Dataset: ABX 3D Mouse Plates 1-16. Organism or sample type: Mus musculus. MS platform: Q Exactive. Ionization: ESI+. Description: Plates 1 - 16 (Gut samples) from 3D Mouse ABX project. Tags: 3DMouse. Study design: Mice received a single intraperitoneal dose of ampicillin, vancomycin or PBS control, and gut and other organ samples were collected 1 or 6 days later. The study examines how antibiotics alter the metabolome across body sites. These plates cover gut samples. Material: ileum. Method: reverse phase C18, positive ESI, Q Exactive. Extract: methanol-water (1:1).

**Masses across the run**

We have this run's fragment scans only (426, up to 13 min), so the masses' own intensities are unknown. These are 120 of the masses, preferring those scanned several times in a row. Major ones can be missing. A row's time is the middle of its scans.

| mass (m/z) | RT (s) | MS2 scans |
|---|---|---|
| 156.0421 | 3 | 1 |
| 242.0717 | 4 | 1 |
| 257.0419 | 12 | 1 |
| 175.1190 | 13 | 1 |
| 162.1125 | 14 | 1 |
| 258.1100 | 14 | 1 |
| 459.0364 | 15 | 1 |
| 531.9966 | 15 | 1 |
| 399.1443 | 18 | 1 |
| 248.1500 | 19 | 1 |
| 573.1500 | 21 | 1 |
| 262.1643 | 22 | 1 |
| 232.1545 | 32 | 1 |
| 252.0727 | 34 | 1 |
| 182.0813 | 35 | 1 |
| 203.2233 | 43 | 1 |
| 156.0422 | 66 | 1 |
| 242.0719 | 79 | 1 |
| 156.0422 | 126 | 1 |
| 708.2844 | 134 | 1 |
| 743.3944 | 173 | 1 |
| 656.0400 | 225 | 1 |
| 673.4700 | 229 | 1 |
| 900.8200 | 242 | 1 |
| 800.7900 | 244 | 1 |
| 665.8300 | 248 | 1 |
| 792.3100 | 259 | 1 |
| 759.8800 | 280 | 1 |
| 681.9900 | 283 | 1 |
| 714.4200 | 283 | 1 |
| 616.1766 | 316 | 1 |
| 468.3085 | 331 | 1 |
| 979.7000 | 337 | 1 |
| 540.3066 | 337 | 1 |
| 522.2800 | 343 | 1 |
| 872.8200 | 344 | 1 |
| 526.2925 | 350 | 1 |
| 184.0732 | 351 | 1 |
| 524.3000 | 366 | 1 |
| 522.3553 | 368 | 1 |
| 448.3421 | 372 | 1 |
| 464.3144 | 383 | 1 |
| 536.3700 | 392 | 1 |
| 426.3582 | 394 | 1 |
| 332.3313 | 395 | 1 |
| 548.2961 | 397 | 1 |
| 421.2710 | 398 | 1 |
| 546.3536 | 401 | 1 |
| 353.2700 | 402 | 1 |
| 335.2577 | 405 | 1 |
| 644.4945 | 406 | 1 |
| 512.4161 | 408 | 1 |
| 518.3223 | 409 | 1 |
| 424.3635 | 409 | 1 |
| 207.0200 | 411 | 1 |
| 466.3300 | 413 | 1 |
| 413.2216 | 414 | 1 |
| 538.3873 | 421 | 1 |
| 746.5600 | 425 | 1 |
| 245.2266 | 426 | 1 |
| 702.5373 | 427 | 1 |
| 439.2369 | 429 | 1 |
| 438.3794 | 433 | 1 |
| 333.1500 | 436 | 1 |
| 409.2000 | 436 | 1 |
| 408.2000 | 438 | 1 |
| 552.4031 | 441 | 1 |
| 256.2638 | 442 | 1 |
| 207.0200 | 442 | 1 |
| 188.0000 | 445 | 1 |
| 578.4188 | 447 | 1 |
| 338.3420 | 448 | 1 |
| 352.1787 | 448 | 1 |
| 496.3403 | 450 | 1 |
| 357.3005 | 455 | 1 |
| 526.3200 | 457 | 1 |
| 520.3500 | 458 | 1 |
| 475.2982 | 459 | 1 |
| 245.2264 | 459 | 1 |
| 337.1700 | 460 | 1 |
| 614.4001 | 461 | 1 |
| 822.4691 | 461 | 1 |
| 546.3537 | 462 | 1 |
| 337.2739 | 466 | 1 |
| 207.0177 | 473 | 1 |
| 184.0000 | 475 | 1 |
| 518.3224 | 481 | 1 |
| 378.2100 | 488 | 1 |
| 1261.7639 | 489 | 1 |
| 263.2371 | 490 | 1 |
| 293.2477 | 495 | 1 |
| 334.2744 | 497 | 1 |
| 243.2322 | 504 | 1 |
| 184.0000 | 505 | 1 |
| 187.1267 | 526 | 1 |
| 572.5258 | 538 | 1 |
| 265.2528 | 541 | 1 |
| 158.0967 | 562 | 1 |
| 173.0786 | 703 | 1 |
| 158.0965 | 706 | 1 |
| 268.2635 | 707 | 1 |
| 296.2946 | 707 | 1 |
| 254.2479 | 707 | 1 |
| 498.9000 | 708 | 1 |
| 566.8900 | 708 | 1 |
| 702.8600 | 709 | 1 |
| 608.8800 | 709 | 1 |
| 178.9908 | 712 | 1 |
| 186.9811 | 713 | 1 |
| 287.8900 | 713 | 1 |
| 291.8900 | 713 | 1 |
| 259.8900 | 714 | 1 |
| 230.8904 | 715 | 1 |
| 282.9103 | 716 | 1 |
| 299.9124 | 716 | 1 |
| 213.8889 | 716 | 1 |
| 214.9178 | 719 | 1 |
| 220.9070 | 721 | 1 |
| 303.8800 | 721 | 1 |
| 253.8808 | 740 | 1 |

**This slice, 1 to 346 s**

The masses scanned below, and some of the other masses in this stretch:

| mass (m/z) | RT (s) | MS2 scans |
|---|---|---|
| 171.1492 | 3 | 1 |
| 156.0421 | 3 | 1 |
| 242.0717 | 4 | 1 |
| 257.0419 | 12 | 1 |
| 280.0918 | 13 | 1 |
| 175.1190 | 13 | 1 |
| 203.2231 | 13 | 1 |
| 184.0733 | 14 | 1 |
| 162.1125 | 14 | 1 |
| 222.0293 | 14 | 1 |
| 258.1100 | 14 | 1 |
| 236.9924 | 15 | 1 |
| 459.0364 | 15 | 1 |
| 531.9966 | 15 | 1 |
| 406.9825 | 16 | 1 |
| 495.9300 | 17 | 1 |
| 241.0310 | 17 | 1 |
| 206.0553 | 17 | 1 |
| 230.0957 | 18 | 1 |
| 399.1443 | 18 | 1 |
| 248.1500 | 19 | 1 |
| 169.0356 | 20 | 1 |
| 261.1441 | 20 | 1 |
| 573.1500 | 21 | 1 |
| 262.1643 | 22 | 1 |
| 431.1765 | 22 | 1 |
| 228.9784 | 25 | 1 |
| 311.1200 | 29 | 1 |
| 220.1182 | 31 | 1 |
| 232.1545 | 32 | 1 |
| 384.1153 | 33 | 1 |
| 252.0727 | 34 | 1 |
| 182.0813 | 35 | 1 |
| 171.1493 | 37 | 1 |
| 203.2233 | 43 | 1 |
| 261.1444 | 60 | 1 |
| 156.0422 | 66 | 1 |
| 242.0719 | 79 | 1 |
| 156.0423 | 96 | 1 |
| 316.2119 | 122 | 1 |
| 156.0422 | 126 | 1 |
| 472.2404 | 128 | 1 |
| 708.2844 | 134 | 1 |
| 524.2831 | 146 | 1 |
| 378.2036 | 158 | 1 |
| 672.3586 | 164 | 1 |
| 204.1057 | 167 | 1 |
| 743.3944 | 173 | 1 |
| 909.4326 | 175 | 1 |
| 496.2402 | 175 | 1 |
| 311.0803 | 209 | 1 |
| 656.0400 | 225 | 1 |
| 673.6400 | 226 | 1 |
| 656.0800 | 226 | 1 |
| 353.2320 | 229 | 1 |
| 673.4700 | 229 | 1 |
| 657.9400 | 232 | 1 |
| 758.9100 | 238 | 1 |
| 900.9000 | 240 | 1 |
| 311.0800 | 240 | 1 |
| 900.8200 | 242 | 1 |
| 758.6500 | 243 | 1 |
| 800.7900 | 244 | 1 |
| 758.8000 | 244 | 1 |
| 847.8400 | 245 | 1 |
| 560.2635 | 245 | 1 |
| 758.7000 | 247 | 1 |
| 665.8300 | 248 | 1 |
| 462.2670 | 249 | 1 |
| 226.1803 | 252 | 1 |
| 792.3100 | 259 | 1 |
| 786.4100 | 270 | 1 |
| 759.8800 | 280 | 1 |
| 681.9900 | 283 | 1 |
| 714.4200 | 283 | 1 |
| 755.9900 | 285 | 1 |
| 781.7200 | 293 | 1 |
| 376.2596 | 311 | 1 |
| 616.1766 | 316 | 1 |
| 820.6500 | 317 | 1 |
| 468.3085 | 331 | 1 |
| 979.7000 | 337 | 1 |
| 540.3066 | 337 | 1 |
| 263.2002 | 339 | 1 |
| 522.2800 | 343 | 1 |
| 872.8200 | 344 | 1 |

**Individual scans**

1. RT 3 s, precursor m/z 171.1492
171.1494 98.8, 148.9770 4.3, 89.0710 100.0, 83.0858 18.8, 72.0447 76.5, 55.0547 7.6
Likely formula C9H18N2O ([M+H]+, ion C9H19N2O+).
Peaks: m/z 55.0547 C4H7+ (loss of C5H12N2O) | m/z 72.0447 C3H6NO+ (loss of C6H13N) | m/z 83.0858 C6H11+ (loss of C3H8N2O) | m/z 89.0710 C3H9N2O+ (loss of C6H10) | m/z 171.1494 precursor
Ranked candidates for C9H18N2O [M+H]+: 28% 3-Cyclohexyl-1,1-dimethylurea, CN(C)C(=O)NC1CCCCC1 | 72% something else

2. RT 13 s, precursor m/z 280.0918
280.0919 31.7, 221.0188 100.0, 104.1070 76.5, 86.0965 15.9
Glycero-3-phosphocholine, C[N+](C)(C)CCOP(=O)([O-])OCC(O)CO; C8H20NO6P, [M+Na]+. No standard was run. Likely class: Glycerophospholipids.
Peaks: m/z 86.0965 C5H12N+ (loss of C3H8NaO6P) | m/z 104.1070 C5H14NO+ choline | m/z 221.0188 C5H11NaO6P+ (loss of C3H9N) | m/z 280.0919 precursor
Ranked candidates for C8H20NO6P [M+Na]+: 98% Glycero-3-phosphocholine, C[N+](C)(C)CCOP(=O)([O-])OCC(O)CO | 2% something else

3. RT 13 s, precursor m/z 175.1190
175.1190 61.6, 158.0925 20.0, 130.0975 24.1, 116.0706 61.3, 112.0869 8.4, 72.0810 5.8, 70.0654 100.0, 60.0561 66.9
[M+H]+ of Arginine (C6H14N4O2); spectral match. N=C(N)NCCCC(N)C(=O)O. (Organic acids and derivatives / Carboxylic acids and derivatives).
Peaks: m/z 70.0654 C4H8N+ (loss of C2H7N3O2) | m/z 72.0810 C4H10N+ (loss of C2H5N3O2) | m/z 112.0869 C5H10N3+ (loss of CH5NO2) | m/z 116.0706 C5H10NO2+ (loss of CH5N3) | m/z 130.0975 C5H12N3O+ (loss of CH3NO) | m/z 158.0925 C6H12N3O2+ (loss of NH3) | m/z 175.1190 precursor

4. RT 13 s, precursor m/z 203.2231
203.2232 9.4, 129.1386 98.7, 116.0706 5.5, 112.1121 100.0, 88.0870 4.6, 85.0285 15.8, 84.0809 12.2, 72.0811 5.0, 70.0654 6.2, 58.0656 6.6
[M+H]+ of Spermine (C10H26N4); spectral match. N(CCCN)CCCCNCCCN. (Organonitrogen compounds).
Peaks: m/z 58.0656 C3H8N+ (loss of C7H19N3) | m/z 70.0654 C4H8N+ | m/z 72.0811 C4H10N+ (loss of C6H17N3) | m/z 84.0809 C5H10N+ | m/z 129.1386 C7H17N2+ (loss of C3H10N2) | m/z 203.2232 precursor

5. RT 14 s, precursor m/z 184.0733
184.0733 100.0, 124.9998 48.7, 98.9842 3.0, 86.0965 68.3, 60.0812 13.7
The ion is C5H15NO4P+.
Peaks: m/z 60.0812 C3H10N+ (loss of C2H5O4P) | m/z 86.0965 C5H12N+ (loss of H3PO4) | m/z 98.9842 H4O4P+ (loss of C5H11N) | m/z 124.9998 C2H6O4P+ (loss of C3H9N) | m/z 184.0733 precursor

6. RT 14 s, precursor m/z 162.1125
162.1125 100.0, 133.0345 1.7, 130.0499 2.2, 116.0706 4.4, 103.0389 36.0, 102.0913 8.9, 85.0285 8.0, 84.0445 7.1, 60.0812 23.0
The ion is C7H16NO3+. Likely class: Organonitrogen compounds.
Peaks: m/z 60.0812 C3H10N+ (loss of C4H6O3) | m/z 84.0445 C4H6NO+ | m/z 85.0285 C4H5O2+ | m/z 102.0913 C5H12NO+ (loss of C2H4O2) | m/z 103.0389 C4H7O3+ (loss of C3H9N) | m/z 116.0706 C5H10NO2+ (loss of C2H6O) | m/z 162.1125 precursor

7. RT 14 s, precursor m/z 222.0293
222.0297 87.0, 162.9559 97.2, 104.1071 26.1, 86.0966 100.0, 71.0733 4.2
Phosphocholine, C[N+](C)(C)CCOP(=O)([O-])O; C5H14NO4P, [M+K]+. No standard was run.
Peaks: m/z 86.0966 C5H12N+ (loss of H2KO4P) | m/z 104.1071 C5H14NO+ choline | m/z 162.9559 C2H5KO4P+ (loss of C3H9N) | m/z 222.0297 precursor
Ranked candidates for C5H14NO4P [M+K]+: 92% Phosphocholine, C[N+](C)(C)CCOP(=O)([O-])O | 8% something else

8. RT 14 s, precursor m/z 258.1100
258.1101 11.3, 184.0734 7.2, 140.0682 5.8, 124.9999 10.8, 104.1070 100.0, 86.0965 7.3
Appears at about the same time as scan 2, and together they fit one molecule, C8H20NO6P, as [M+Na]+ there and [M+H]+ here. Without that clue: [M]+ of Glycero-3-phosphocholine (C8H21NO6P); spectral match. [N+](C)(C)(C)CCOP(=O)(O)OCC(O)CO. Belongs to Glycerophospholipids.
Peaks: m/z 86.0965 C5H12N+ (loss of C3H9O6P) | m/z 104.1070 C5H14NO+ (loss of C3H7O5P) | m/z 124.9999 C2H6O4P+ (loss of C6H15NO2) | m/z 184.0734 C5H15NO4P+ (loss of C3H6O2) | m/z 258.1101 precursor

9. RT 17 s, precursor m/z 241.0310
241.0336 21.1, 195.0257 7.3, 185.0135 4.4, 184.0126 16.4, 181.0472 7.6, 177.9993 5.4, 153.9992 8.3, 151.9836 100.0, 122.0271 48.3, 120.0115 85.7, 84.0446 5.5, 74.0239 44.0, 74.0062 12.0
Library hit: Cystine; C6H12N2O4S2; [M+H]+; NC(CSSCC(N)C(=O)O)C(=O)O. Belongs to Organic acids and derivatives / Carboxylic acids and derivatives.
Peaks: m/z 74.0062 C2H4NS+ (loss of C4H9NO4S) | m/z 74.0239 C2H4NO2+ (loss of C4H9NO2S2) | m/z 120.0115 C3H6NO2S+ (loss of C3H7NO2S) | m/z 122.0271 C3H8NO2S+ (loss of C3H5NO2S) | m/z 151.9836 C3H6NO2S2+ (loss of C3H7NO2) | m/z 153.9992 C3H8NO2S2+ (loss of C3H5NO2) | m/z 177.9993 C5H8NO2S2+ (loss of CH5NO2) | m/z 195.0257 C5H11N2O2S2+ (loss of CH2O2) | m/z 241.0336 precursor

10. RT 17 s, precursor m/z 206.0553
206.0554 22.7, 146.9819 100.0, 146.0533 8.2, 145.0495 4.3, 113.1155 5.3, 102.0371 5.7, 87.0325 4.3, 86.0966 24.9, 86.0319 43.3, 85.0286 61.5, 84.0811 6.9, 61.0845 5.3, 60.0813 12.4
Comes out with scan 7, and the two masses fit one molecule, C5H14NO4P, as [M+K]+ there and [M+Na]+ here. [M+Na]+ of C5H14NO4P; best candidate, uncertain: Phosphocholine, C[N+](C)(C)CCOP(=O)([O-])O.
Peaks: m/z 60.0813 C3H10N+ (loss of C2H4NaO4P) | m/z 84.0811 C5H10N+ | m/z 86.0966 C5H12N+ (loss of H2NaO4P) | m/z 146.9819 C2H5NaO4P+ (loss of C3H9N) | m/z 206.0554 precursor
Ranked candidates for C5H14NO4P [M+Na]+: 66% Phosphocholine, C[N+](C)(C)CCOP(=O)([O-])O | 34% something else

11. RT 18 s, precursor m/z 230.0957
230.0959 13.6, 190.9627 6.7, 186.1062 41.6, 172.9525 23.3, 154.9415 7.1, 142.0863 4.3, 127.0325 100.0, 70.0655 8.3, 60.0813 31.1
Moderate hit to Ergothioneine, C[N+](C)(C)C(Cc1c[nH]c(=S)[nH]1)C(=O)[O-]; C9H15N3O2S as [M+H]+. The formula is firmer than the structure. Class: Carboxylic acids and derivatives.
Peaks: m/z 60.0813 C3H10N+ (loss of C6H6N2O2S) | m/z 127.0325 C5H7N2S+ (loss of C4H9NO2) | m/z 186.1062 C8H16N3S+ (loss of CO2) | m/z 230.0959 precursor

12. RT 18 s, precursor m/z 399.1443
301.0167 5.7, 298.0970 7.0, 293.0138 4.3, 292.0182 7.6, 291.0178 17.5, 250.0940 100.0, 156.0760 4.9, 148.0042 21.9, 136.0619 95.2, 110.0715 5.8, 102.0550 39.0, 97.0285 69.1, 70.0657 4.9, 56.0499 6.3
Formula C15H22N6O5S, ion [M+H]+. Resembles S-adenosyl-L-methionine (C[S+](CCC(N)C(=O)[O-])CC1OC(n2cnc3c(N)ncnc32)C(O)C1O) but not peak for peak; possibly an isomer. (Nucleosides, nucleotides, and analogues > 5-deoxyribonucleosides).
Peaks: m/z 97.0285 C5H5O2+ | m/z 102.0550 C4H8NO2+ | m/z 136.0619 C5H6N5+ | m/z 250.0940 C10H12N5O3+ (loss of C5H11NO2S) | m/z 298.0970 C11H16N5O3S+ (loss of C4H7NO2)

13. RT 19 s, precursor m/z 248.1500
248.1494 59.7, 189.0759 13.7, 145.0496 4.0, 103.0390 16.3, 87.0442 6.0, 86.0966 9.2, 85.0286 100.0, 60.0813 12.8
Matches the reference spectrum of CAR 4:0;O: C11H21NO5, ion [M+H]+. Compound class: acylcarnitine.
Peaks: m/z 60.0813 C3H10N+ (loss of C8H12O5) | m/z 85.0286 C4H5O2+ (loss of C7H17NO3) | m/z 103.0390 C4H7O3+ (loss of C7H15NO2) | m/z 189.0759 C8H13O5+ (loss of C3H9N) | m/z 248.1494 precursor

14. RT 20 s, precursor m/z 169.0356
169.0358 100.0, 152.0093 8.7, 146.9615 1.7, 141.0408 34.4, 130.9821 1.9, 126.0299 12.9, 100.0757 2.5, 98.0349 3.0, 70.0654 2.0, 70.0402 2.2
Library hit: Uric acid; C5H4N4O3; [M+H]+; O=c1[nH]c(=O)c2[nH]c(=O)[nH]c2[nH]1. Compound class: Organoheterocyclic compounds > Imidazopyrimidines.
Peaks: m/z 98.0349 C3H4N3O+ (loss of C2HNO2) | m/z 126.0299 C4H4N3O2+ (loss of HNCO) | m/z 141.0408 C4H5N4O2+ (loss of CO) | m/z 169.0358 precursor

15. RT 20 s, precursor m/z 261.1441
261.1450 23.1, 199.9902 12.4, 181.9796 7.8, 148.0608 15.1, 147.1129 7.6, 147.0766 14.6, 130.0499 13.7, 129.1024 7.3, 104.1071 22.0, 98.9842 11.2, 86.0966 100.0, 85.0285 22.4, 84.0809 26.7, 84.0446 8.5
Likely formula C11H20N2O5 ([M+H]+, ion C11H21N2O5+). Likely class: Carboxylic acids and derivatives.
Peaks: m/z 84.0446 C4H6NO+ (loss of C7H15NO4) | m/z 84.0809 C5H10N+ (loss of C6H11NO5) | m/z 85.0285 C4H5O2+ (loss of C7H16N2O3) | m/z 86.0966 C5H12N+ (loss of C6H9NO5) | m/z 104.1071 C5H14NO+ (loss of C6H7NO4) | m/z 129.1024 C6H13N2O+ (loss of C5H8O4) | m/z 130.0499 C5H8NO3+ (loss of C6H13NO2) | m/z 147.0766 C5H11N2O3+ (loss of C6H10O2) | m/z 147.1129 C6H15N2O2+ (loss of C5H6O3) | m/z 148.0608 C5H10NO4+ (loss of C6H11NO) | m/z 261.1450 precursor

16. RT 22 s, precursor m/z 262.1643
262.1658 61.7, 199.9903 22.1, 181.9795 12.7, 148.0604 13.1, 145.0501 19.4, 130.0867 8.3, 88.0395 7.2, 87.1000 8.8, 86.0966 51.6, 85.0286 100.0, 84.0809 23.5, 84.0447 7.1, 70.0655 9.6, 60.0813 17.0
[M+H]+ of CAR 5:0;O, C12H23NO5 (rule-based lipid annotation).
Peaks: m/z 60.0813 C3H10N+ | m/z 70.0655 C4H8N+ (loss of C8H16O5) | m/z 84.0447 C4H6NO+ (loss of C8H18O4) | m/z 84.0809 C5H10N+ (loss of C7H14O5) | m/z 85.0286 C4H5O2+ (loss of C8H19NO3) | m/z 86.0966 C5H12N+ (loss of C7H12O5) | m/z 88.0395 C3H6NO2+ (loss of C9H18O3) | m/z 130.0867 C6H12NO2+ (loss of C6H12O3) | m/z 145.0501 C6H9O4+ (loss of C6H15NO) | m/z 148.0604 C5H10NO4+ (loss of C7H14O) | m/z 262.1658 precursor

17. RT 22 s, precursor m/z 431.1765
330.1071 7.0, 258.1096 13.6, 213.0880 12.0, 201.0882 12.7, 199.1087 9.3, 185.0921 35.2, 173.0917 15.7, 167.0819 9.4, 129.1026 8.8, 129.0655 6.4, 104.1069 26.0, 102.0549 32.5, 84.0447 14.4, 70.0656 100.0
Likely formula C17H26N4O9 ([M+H]+, ion C17H27N4O9+). Likely class: Polypeptides.
Peaks: m/z 70.0656 C4H8N+ | m/z 84.0447 C4H6NO+ | m/z 102.0549 C4H8NO2+ | m/z 104.1069 C5H14NO+ | m/z 129.0655 C5H9N2O2+ | m/z 129.1026 C6H13N2O+ | m/z 167.0819 C8H11N2O2+ | m/z 173.0917 C7H13N2O3+ | m/z 185.0921 C8H13N2O3+ | m/z 199.1087 C9H15N2O3+ | m/z 201.0882 C8H13N2O4+ | m/z 213.0880 C9H13N2O4+ | m/z 258.1096 C10H16N3O5+ (loss of C7H11NO4)
Ranked candidates for C17H26N4O9 [M+H]+: 7% CC(NC(=O)C(CCC(=O)O)NC(=O)C(CC(=O)O)NC(=O)C1CCCN1)C(=O)O (in silico) | 6% Cortagen, CC(N)C(=O)NC(CCC(=O)O)C(=O)NC(CC(=O)O)C(=O)N1CCCC1C(=O)O | 5% CC(NC(=O)C(CCC(=O)O)NC(=O)C1CCCN1C(=O)C(N)CC(=O)O)C(=O)O (in silico) | 82% something else

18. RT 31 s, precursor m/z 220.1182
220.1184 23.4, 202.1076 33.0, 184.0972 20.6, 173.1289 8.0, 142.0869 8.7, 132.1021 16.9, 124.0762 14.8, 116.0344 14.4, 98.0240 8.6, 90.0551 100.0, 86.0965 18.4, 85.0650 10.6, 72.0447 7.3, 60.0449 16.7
Neutral formula C9H17NO5 ([M+H]+); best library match pantothenic acid, SMILES CC(C)(CO)C(O)C(=O)NCCC(=O)O. Compound class: Organic oxygen compounds > Organooxygen compounds.
Peaks: m/z 72.0447 C3H6NO+ (loss of C6H12O4) | m/z 85.0650 C5H9O+ (loss of C4H9NO4) | m/z 86.0965 C5H12N+ (loss of C4H6O5) | m/z 90.0551 C3H8NO2+ (loss of C6H10O3) | m/z 98.0240 C4H4NO2+ | m/z 116.0344 C4H6NO3+ (loss of C5H12O2) | m/z 124.0762 C7H10NO+ | m/z 142.0869 C7H12NO2+ (loss of C2H6O3) | m/z 184.0972 C9H14NO3+ (loss of 2 H2O) | m/z 202.1076 C9H16NO4+ (loss of H2O) | m/z 220.1184 precursor

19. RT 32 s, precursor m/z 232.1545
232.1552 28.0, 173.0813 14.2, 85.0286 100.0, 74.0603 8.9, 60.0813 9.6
Lipid: CAR 4:0 (C11H21NO4, [M+H]+). Branching and the place of the chain on the backbone are not determined.
Peaks: m/z 60.0813 C3H10N+ (loss of C8H12O4) | m/z 74.0603 C3H8NO+ (loss of C8H14O3) | m/z 85.0286 C4H5O2+ (loss of C7H17NO2) | m/z 173.0813 C8H13O4+ (loss of C3H9N) | m/z 232.1552 precursor

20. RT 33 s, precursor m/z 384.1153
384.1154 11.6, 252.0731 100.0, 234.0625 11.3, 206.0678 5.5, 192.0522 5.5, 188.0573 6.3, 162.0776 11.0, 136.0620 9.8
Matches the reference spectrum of S-N6-succinyladenosine. Formula C14H17N5O8, ion [M+H]+, structure O=C(O)CC(Nc1ncnc2c1ncn2C1OC(CO)C(O)C1O)C(=O)O. Compound class: Nucleosides, nucleotides, and analogues > Purine nucleosides.
Peaks: m/z 136.0620 C5H6N5+ protonated adenine | m/z 162.0776 C7H8N5+ | m/z 188.0573 C8H6N5O+ (loss of C6H12O7) | m/z 192.0522 C7H6N5O2+ (loss of C7H12O6) | m/z 206.0678 C8H8N5O2+ (loss of C6H10O6) | m/z 234.0625 C9H8N5O3+ (loss of C5H10O5) | m/z 252.0731 C9H10N5O4+ (loss of C5H8O4) | m/z 384.1154 precursor

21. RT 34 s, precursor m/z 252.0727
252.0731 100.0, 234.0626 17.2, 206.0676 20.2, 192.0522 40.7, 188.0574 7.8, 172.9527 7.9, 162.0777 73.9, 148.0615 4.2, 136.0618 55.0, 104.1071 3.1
The ion is C9H10N5O4+. Likely class: Carboxylic acids and derivatives.
Peaks: m/z 136.0618 C5H6N5+ (loss of C4H4O4) | m/z 162.0777 C7H8N5+ (loss of C2H2O4) | m/z 188.0574 C8H6N5O+ (loss of CH2O2 + H2O) | m/z 192.0522 C7H6N5O2+ (loss of C2H4O2) | m/z 206.0676 C8H8N5O2+ (loss of CH2O2) | m/z 234.0626 C9H8N5O3+ (loss of H2O) | m/z 252.0731 precursor

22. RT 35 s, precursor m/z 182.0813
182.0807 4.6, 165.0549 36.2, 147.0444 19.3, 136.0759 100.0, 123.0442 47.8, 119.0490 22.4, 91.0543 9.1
Level 2: Tyrosine | C9H11NO3 | [M+H]+ | NC(Cc1ccc(O)cc1)C(=O)O. Belongs to Carboxylic acids and derivatives.
Peaks: m/z 91.0543 C7H7+ (loss of C2H5NO3) | m/z 119.0490 C8H7O+ (loss of CH5NO2) | m/z 123.0442 C7H7O2+ (loss of C2H5NO) | m/z 136.0759 C8H10NO+ (loss of CH2O2) | m/z 147.0444 C9H7O2+ (loss of H2O + NH3) | m/z 165.0549 C9H9O3+ (loss of NH3) | m/z 182.0807 precursor

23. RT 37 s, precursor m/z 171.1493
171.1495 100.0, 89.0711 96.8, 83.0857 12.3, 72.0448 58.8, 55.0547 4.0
Likely formula C9H18N2O ([M+H]+, ion C9H19N2O+).
Peaks: m/z 55.0547 C4H7+ (loss of C5H12N2O) | m/z 72.0448 C3H6NO+ (loss of C6H13N) | m/z 83.0857 C6H11+ (loss of C3H8N2O) | m/z 89.0711 C3H9N2O+ (loss of C6H10) | m/z 171.1495 precursor
Ranked candidates for C9H18N2O [M+H]+: 28% 3-Cyclohexyl-1,1-dimethylurea, CN(C)C(=O)NC1CCCCC1 | 72% something else

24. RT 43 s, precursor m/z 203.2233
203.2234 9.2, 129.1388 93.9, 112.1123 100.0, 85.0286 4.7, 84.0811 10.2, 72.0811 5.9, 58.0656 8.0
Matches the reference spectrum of Spermine. Formula C10H26N4, ion [M+H]+, structure NCCCNCCCCNCCCN. Belongs to Organic nitrogen compounds > Organonitrogen compounds.
Peaks: m/z 58.0656 C3H8N+ (loss of C7H19N3) | m/z 72.0811 C4H10N+ (loss of C6H17N3) | m/z 84.0811 C5H10N+ | m/z 129.1388 C7H17N2+ (loss of C3H10N2) | m/z 203.2234 precursor

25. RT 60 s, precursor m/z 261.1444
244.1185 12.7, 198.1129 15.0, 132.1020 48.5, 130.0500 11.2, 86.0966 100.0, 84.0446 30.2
C11H20N2O5, seen as [M+H]+. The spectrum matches gamma-Glutamylleucine, C(CC(N)C(=O)O)C(=O)NC(CC(C)C)C(=O)O (MSI level 2). A positional isomer or stereoisomer could give the same spectrum. Class: Carboxylic acids and derivatives.
Peaks: m/z 84.0446 C4H6NO+ (loss of C7H15NO4) | m/z 86.0966 C5H12N+ (loss of C6H9NO5) | m/z 130.0500 C5H8NO3+ (loss of C6H13NO2) | m/z 132.1020 C6H14NO2+ (loss of C5H7NO3) | m/z 198.1129 C10H16NO3+ (loss of CH5NO2) | m/z 244.1185 C11H18NO5+ (loss of NH3)

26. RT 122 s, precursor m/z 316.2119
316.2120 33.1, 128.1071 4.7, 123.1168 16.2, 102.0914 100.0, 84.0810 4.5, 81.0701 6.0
Likely formula C16H29NO5 ([M+H]+, ion C16H30NO5+). Likely class: Fatty Acyls.
Peaks: m/z 81.0701 C6H9+ | m/z 84.0810 C5H10N+ | m/z 102.0914 C5H12NO+ | m/z 123.1168 C9H15+ (loss of C7H15NO5) | m/z 128.1071 C7H14NO+ (loss of C9H16O4) | m/z 316.2120 precursor
Ranked candidates for C16H29NO5 [M+H]+: 11% COC(=O)CCC(=O)OCCN1C(C)(C)CC(O)CC1(C)C | 3% CC1(C)CC(OC(=O)CCCC(=O)O)CC(C)(C)N1CCO (in silico) | 3% COC(=O)CCC(=O)OC1CC(C)(C)N(CCO)C(C)(C)C1 (in silico) | 83% something else

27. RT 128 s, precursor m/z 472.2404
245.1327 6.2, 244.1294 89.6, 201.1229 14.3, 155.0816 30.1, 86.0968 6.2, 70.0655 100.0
The ion is C20H34N5O8+. Likely class: Polypeptides.
Peaks: m/z 70.0655 C4H8N+ | m/z 86.0968 C5H12N+ | m/z 155.0816 C7H11N2O2+ | m/z 201.1229 C9H17N2O3+ | m/z 244.1294 C10H18N3O4+

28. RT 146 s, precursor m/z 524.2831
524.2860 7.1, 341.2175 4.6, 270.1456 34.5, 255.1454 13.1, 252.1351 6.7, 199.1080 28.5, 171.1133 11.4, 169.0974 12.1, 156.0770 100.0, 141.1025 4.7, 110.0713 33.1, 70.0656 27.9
Likely formula C23H37N7O7 ([M+H]+, ion C23H38N7O7+). Likely class: Polypeptides.
Peaks: m/z 70.0656 C4H8N+ | m/z 110.0713 C5H8N3+ | m/z 141.1025 C7H13N2O+ | m/z 156.0770 C6H10N3O2+ | m/z 169.0974 C8H13N2O2+ | m/z 171.1133 C8H15N2O2+ | m/z 199.1080 C9H15N2O3+ | m/z 252.1351 C12H18N3O3+ | m/z 255.1454 C11H19N4O3+ | m/z 524.2860 precursor
Ranked candidates for C23H37N7O7 [M+H]+: 18% CC(NC(=O)C1CCCN1C(=O)C(N)C(C)O)C(=O)NC(C(=O)NC(Cc1cnc[nH]1)C(=O)O)C(C)C (in silico) | 82% something else

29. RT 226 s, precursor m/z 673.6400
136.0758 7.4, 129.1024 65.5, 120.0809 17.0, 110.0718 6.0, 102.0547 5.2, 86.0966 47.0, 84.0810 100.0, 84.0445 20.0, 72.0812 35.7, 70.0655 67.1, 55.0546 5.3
Fragments with one fitting formula: 136.0758 C8H10NO+, 129.1024 C6H13N2O+, 120.0809 C8H10N+, 102.0547 C4H8NO2+, 86.0966 C5H12N+, 84.0810 C5H10N+, 84.0445 C4H6NO+, 72.0812 C4H10N+, 70.0655 C4H8N+, 55.0546 C4H7+. Commonly read as 120.0809 (phenylalanine immonium), 86.0966 (leucine or isoleucine immonium), 84.0810 (lysine or pipecolate immonium), though other structures fit.

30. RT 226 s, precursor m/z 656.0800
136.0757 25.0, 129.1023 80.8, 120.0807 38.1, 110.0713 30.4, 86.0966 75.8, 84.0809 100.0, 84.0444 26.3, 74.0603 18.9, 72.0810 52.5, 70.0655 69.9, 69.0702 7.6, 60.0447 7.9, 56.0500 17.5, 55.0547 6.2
Fragments with one fitting formula: 136.0757 C8H10NO+, 129.1023 C6H13N2O+, 120.0807 C8H10N+, 110.0713 C5H8N3+, 86.0966 C5H12N+, 84.0809 C5H10N+, 84.0444 C4H6NO+, 74.0603 C3H8NO+, 72.0810 C4H10N+, 70.0655 C4H8N+, 69.0702 C5H9+, 60.0447 C2H6NO+, 56.0500 C3H6N+, 55.0547 C4H7+. Commonly read as 136.0757 (tyrosine immonium), 120.0807 (phenylalanine immonium), 110.0713 (histidine immonium), though other structures fit.

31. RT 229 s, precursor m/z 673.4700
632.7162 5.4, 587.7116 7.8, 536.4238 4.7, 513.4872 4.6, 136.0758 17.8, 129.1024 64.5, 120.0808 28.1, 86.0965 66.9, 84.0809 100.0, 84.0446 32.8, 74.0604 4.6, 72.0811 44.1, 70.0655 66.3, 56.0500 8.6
Tentative formulas, best first: C39H66N2O5P+, score 0.11. Fragments with one fitting formula: 136.0758 C8H10NO+, 129.1024 C6H13N2O+, 120.0808 C8H10N+, 86.0965 C5H12N+, 84.0809 C5H10N+, 84.0446 C4H6NO+, 72.0811 C4H10N+, 70.0655 C4H8N+, 56.0500 C3H6N+. Commonly read as 136.0758 (tyrosine immonium), 120.0808 (phenylalanine immonium), 86.0965 (leucine or isoleucine immonium), though other structures fit.

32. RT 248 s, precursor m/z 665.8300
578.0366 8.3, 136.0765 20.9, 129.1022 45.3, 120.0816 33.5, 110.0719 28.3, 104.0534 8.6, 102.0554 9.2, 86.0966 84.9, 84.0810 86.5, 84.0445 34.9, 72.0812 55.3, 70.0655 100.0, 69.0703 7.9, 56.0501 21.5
Fragments with one fitting formula: 136.0765 C8H10NO+, 129.1022 C6H13N2O+, 120.0816 C8H10N+, 102.0554 C4H8NO2+, 86.0966 C5H12N+, 84.0810 C5H10N+, 84.0445 C4H6NO+, 72.0812 C4H10N+, 70.0655 C4H8N+, 69.0703 C5H9+, 56.0501 C3H6N+. Commonly read as 136.0765 (tyrosine immonium), 120.0816 (phenylalanine immonium), 86.0966 (leucine or isoleucine immonium), though other structures fit.

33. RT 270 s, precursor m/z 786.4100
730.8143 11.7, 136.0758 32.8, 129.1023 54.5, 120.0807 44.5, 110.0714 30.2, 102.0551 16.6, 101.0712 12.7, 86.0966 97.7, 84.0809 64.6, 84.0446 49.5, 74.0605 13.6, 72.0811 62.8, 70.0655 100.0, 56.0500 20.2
Fragments with one fitting formula: 136.0758 C8H10NO+, 129.1023 C6H13N2O+, 120.0807 C8H10N+, 110.0714 C5H8N3+, 102.0551 C4H8NO2+, 101.0712 C4H9N2O+, 86.0966 C5H12N+, 84.0809 C5H10N+, 84.0446 C4H6NO+, 74.0605 C3H8NO+, 72.0811 C4H10N+, 70.0655 C4H8N+, 56.0500 C3H6N+. Commonly read as 136.0758 (tyrosine immonium), 120.0807 (phenylalanine immonium), 110.0714 (histidine immonium), though other structures fit.

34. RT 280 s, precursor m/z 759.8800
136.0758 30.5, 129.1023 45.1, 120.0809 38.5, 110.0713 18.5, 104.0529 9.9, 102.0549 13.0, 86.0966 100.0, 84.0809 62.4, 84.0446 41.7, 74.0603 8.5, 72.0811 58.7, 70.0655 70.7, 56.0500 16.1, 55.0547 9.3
Fragments with one fitting formula: 136.0758 C8H10NO+, 129.1023 C6H13N2O+, 120.0809 C8H10N+, 110.0713 C5H8N3+, 102.0549 C4H8NO2+, 86.0966 C5H12N+, 84.0809 C5H10N+, 84.0446 C4H6NO+, 74.0603 C3H8NO+, 72.0811 C4H10N+, 70.0655 C4H8N+, 56.0500 C3H6N+, 55.0547 C4H7+. Commonly read as 136.0758 (tyrosine immonium), 120.0809 (phenylalanine immonium), 110.0713 (histidine immonium), though other structures fit.

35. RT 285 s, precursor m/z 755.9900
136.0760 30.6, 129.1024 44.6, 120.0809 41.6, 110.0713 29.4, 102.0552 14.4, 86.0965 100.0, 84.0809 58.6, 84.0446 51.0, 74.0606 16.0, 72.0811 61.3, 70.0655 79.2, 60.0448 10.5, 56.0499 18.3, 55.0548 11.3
Fragments with one fitting formula: 136.0760 C8H10NO+, 129.1024 C6H13N2O+, 120.0809 C8H10N+, 110.0713 C5H8N3+, 102.0552 C4H8NO2+, 86.0965 C5H12N+, 84.0809 C5H10N+, 84.0446 C4H6NO+, 74.0606 C3H8NO+, 72.0811 C4H10N+, 70.0655 C4H8N+, 60.0448 C2H6NO+, 56.0499 C3H6N+, 55.0548 C4H7+. Commonly read as 136.0760 (tyrosine immonium), 120.0809 (phenylalanine immonium), 110.0713 (histidine immonium), though other structures fit.

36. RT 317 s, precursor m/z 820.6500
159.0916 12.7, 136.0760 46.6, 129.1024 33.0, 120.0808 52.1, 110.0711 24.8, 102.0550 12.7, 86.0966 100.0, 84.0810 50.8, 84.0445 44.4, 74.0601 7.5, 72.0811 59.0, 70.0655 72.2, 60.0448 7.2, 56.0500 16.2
Fragments with one fitting formula: 159.0916 C10H11N2+, 136.0760 C8H10NO+, 129.1024 C6H13N2O+, 120.0808 C8H10N+, 110.0711 C5H8N3+, 102.0550 C4H8NO2+, 86.0966 C5H12N+, 84.0810 C5H10N+, 84.0445 C4H6NO+, 74.0601 C3H8NO+, 72.0811 C4H10N+, 70.0655 C4H8N+, 60.0448 C2H6NO+, 56.0500 C3H6N+. Commonly read as 136.0760 (tyrosine immonium), 120.0808 (phenylalanine immonium), 110.0711 (histidine immonium), though other structures fit.

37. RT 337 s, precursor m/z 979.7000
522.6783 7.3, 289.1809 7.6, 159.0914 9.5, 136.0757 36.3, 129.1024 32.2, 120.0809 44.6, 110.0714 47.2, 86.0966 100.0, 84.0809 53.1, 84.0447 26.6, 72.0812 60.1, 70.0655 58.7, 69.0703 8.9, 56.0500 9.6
Fragments with one fitting formula: 159.0914 C10H11N2+, 136.0757 C8H10NO+, 129.1024 C6H13N2O+, 120.0809 C8H10N+, 110.0714 C5H8N3+, 86.0966 C5H12N+, 84.0809 C5H10N+, 84.0447 C4H6NO+, 72.0812 C4H10N+, 70.0655 C4H8N+, 69.0703 C5H9+, 56.0500 C3H6N+. Commonly read as 136.0757 (tyrosine immonium), 120.0809 (phenylalanine immonium), 110.0714 (histidine immonium), though other structures fit.

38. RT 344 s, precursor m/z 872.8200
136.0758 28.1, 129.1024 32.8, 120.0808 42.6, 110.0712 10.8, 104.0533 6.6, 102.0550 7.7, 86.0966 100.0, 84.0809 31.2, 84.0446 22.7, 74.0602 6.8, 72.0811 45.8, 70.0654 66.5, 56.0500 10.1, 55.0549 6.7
Fragments with one fitting formula: 136.0758 C8H10NO+, 129.1024 C6H13N2O+, 120.0808 C8H10N+, 110.0712 C5H8N3+, 102.0550 C4H8NO2+, 86.0966 C5H12N+, 84.0809 C5H10N+, 84.0446 C4H6NO+, 74.0602 C3H8NO+, 72.0811 C4H10N+, 70.0654 C4H8N+, 56.0500 C3H6N+, 55.0549 C4H7+. Commonly read as 136.0758 (tyrosine immonium), 120.0808 (phenylalanine immonium), 86.0966 (leucine or isoleucine immonium), though other structures fit.

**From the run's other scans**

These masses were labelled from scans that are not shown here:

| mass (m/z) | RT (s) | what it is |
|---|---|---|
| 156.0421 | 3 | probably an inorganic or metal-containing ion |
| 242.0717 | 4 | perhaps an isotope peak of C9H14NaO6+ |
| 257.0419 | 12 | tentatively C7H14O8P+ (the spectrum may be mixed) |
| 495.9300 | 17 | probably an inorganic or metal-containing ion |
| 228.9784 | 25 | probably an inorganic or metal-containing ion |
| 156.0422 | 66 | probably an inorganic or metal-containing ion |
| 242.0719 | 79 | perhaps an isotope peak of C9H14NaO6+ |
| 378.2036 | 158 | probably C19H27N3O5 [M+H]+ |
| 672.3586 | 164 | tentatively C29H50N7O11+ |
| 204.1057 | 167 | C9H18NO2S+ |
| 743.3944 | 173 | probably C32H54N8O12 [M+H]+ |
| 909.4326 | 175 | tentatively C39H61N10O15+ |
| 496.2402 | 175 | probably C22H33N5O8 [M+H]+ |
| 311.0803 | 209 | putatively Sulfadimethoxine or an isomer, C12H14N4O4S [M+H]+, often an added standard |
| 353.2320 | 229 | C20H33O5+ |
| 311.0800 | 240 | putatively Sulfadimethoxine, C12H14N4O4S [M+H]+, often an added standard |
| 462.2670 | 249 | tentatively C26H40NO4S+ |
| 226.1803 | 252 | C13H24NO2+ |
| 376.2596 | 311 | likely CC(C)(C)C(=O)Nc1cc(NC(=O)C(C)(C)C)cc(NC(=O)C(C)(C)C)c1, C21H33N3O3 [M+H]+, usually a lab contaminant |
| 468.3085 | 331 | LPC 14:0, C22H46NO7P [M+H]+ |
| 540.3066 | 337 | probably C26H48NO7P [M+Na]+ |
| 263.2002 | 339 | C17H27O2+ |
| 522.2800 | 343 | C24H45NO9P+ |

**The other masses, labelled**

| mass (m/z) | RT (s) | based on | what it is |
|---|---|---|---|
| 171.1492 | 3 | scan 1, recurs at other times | probably C9H18N2O [M+H]+ (perhaps background, or a peak's tail) |
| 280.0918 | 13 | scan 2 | Glycero-3-phosphocholine, C8H20NO6P [M+Na]+ |
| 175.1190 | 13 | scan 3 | putatively Arginine, C6H14N4O2 [M+H]+ |
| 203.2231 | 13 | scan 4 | putatively Spermine, C10H26N4 [M+H]+ |
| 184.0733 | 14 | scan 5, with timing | probably [M+H]+ of the molecule that gives 222.0293 (Phosphocholine) |
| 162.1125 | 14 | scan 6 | C7H16NO3+ |
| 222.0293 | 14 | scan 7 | Phosphocholine, C5H14NO4P [M+K]+ |
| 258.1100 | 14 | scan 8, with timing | putatively Glycero-3-phosphocholine, C8H21NO6P [M]+, though it may just be [M+H]+ of the molecule that gives 280.0918 (Glycero-3-phosphocholine) |
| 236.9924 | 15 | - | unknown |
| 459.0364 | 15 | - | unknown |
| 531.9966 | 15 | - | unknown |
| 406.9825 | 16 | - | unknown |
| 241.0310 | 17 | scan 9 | putatively Cystine, C6H12N2O4S2 [M+H]+ |
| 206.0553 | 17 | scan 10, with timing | probably [M+Na]+ of the molecule that gives 222.0293 (Phosphocholine) |
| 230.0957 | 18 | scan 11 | tentatively Ergothioneine or an isomer, C9H15N3O2S [M+H]+ |
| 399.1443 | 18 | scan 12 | tentatively S-adenosyl-L-methionine or an isomer, C15H22N6O5S [M+H]+ |
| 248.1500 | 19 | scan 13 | putatively CAR 4:0;O, C11H21NO5 [M+H]+ |
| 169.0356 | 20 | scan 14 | putatively Uric acid, C5H4N4O3 [M+H]+ |
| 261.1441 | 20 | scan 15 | probably C11H20N2O5 [M+H]+ |
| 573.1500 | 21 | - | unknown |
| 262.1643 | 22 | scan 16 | CAR 5:0;O, C12H23NO5 [M+H]+ |
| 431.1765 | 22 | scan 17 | probably C17H26N4O9 [M+H]+ |
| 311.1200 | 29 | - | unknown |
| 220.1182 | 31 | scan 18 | putatively pantothenic acid, C9H17NO5 [M+H]+ |
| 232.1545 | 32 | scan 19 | CAR 4:0, C11H21NO4 [M+H]+ |
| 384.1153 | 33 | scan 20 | putatively S-N6-succinyladenosine, C14H17N5O8 [M+H]+ |
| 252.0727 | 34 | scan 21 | C9H10N5O4+ |
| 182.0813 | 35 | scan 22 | putatively Tyrosine, C9H11NO3 [M+H]+ |
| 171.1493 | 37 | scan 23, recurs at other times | probably C9H18N2O [M+H]+ (perhaps background, or a peak's tail) |
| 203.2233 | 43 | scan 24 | putatively Spermine, C10H26N4 [M+H]+ |
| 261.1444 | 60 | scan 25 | putatively gamma-Glutamylleucine or an isomer, C11H20N2O5 [M+H]+ |
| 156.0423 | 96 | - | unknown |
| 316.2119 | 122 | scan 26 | probably C16H29NO5 [M+H]+ |
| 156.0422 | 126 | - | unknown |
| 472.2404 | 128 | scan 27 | C20H34N5O8+ |
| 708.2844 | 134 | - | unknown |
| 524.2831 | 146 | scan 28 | probably C23H37N7O7 [M+H]+ |
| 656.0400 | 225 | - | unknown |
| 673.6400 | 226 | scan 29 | unknown |
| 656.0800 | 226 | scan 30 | unknown |
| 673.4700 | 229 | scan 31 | unknown |
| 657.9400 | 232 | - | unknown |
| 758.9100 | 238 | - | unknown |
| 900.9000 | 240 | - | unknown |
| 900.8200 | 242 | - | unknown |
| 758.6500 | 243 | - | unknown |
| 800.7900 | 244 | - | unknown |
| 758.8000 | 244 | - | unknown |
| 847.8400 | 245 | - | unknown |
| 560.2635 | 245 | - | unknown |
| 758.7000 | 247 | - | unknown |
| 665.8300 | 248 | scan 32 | unknown |
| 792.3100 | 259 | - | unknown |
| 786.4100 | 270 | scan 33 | unknown |
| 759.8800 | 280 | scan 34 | unknown |
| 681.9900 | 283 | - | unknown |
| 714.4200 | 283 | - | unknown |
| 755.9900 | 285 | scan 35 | unknown |
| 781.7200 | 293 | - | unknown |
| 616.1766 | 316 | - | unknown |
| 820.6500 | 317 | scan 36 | unknown |
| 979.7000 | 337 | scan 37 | unknown |
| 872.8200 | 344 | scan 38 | unknown |

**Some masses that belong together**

- At 14 s, 3 masses probably come from one molecule, Phosphocholine (C5H14NO4P): 222.0293 [M+K]+, 184.0733 [M+H]+ and 206.0553 [M+Na]+.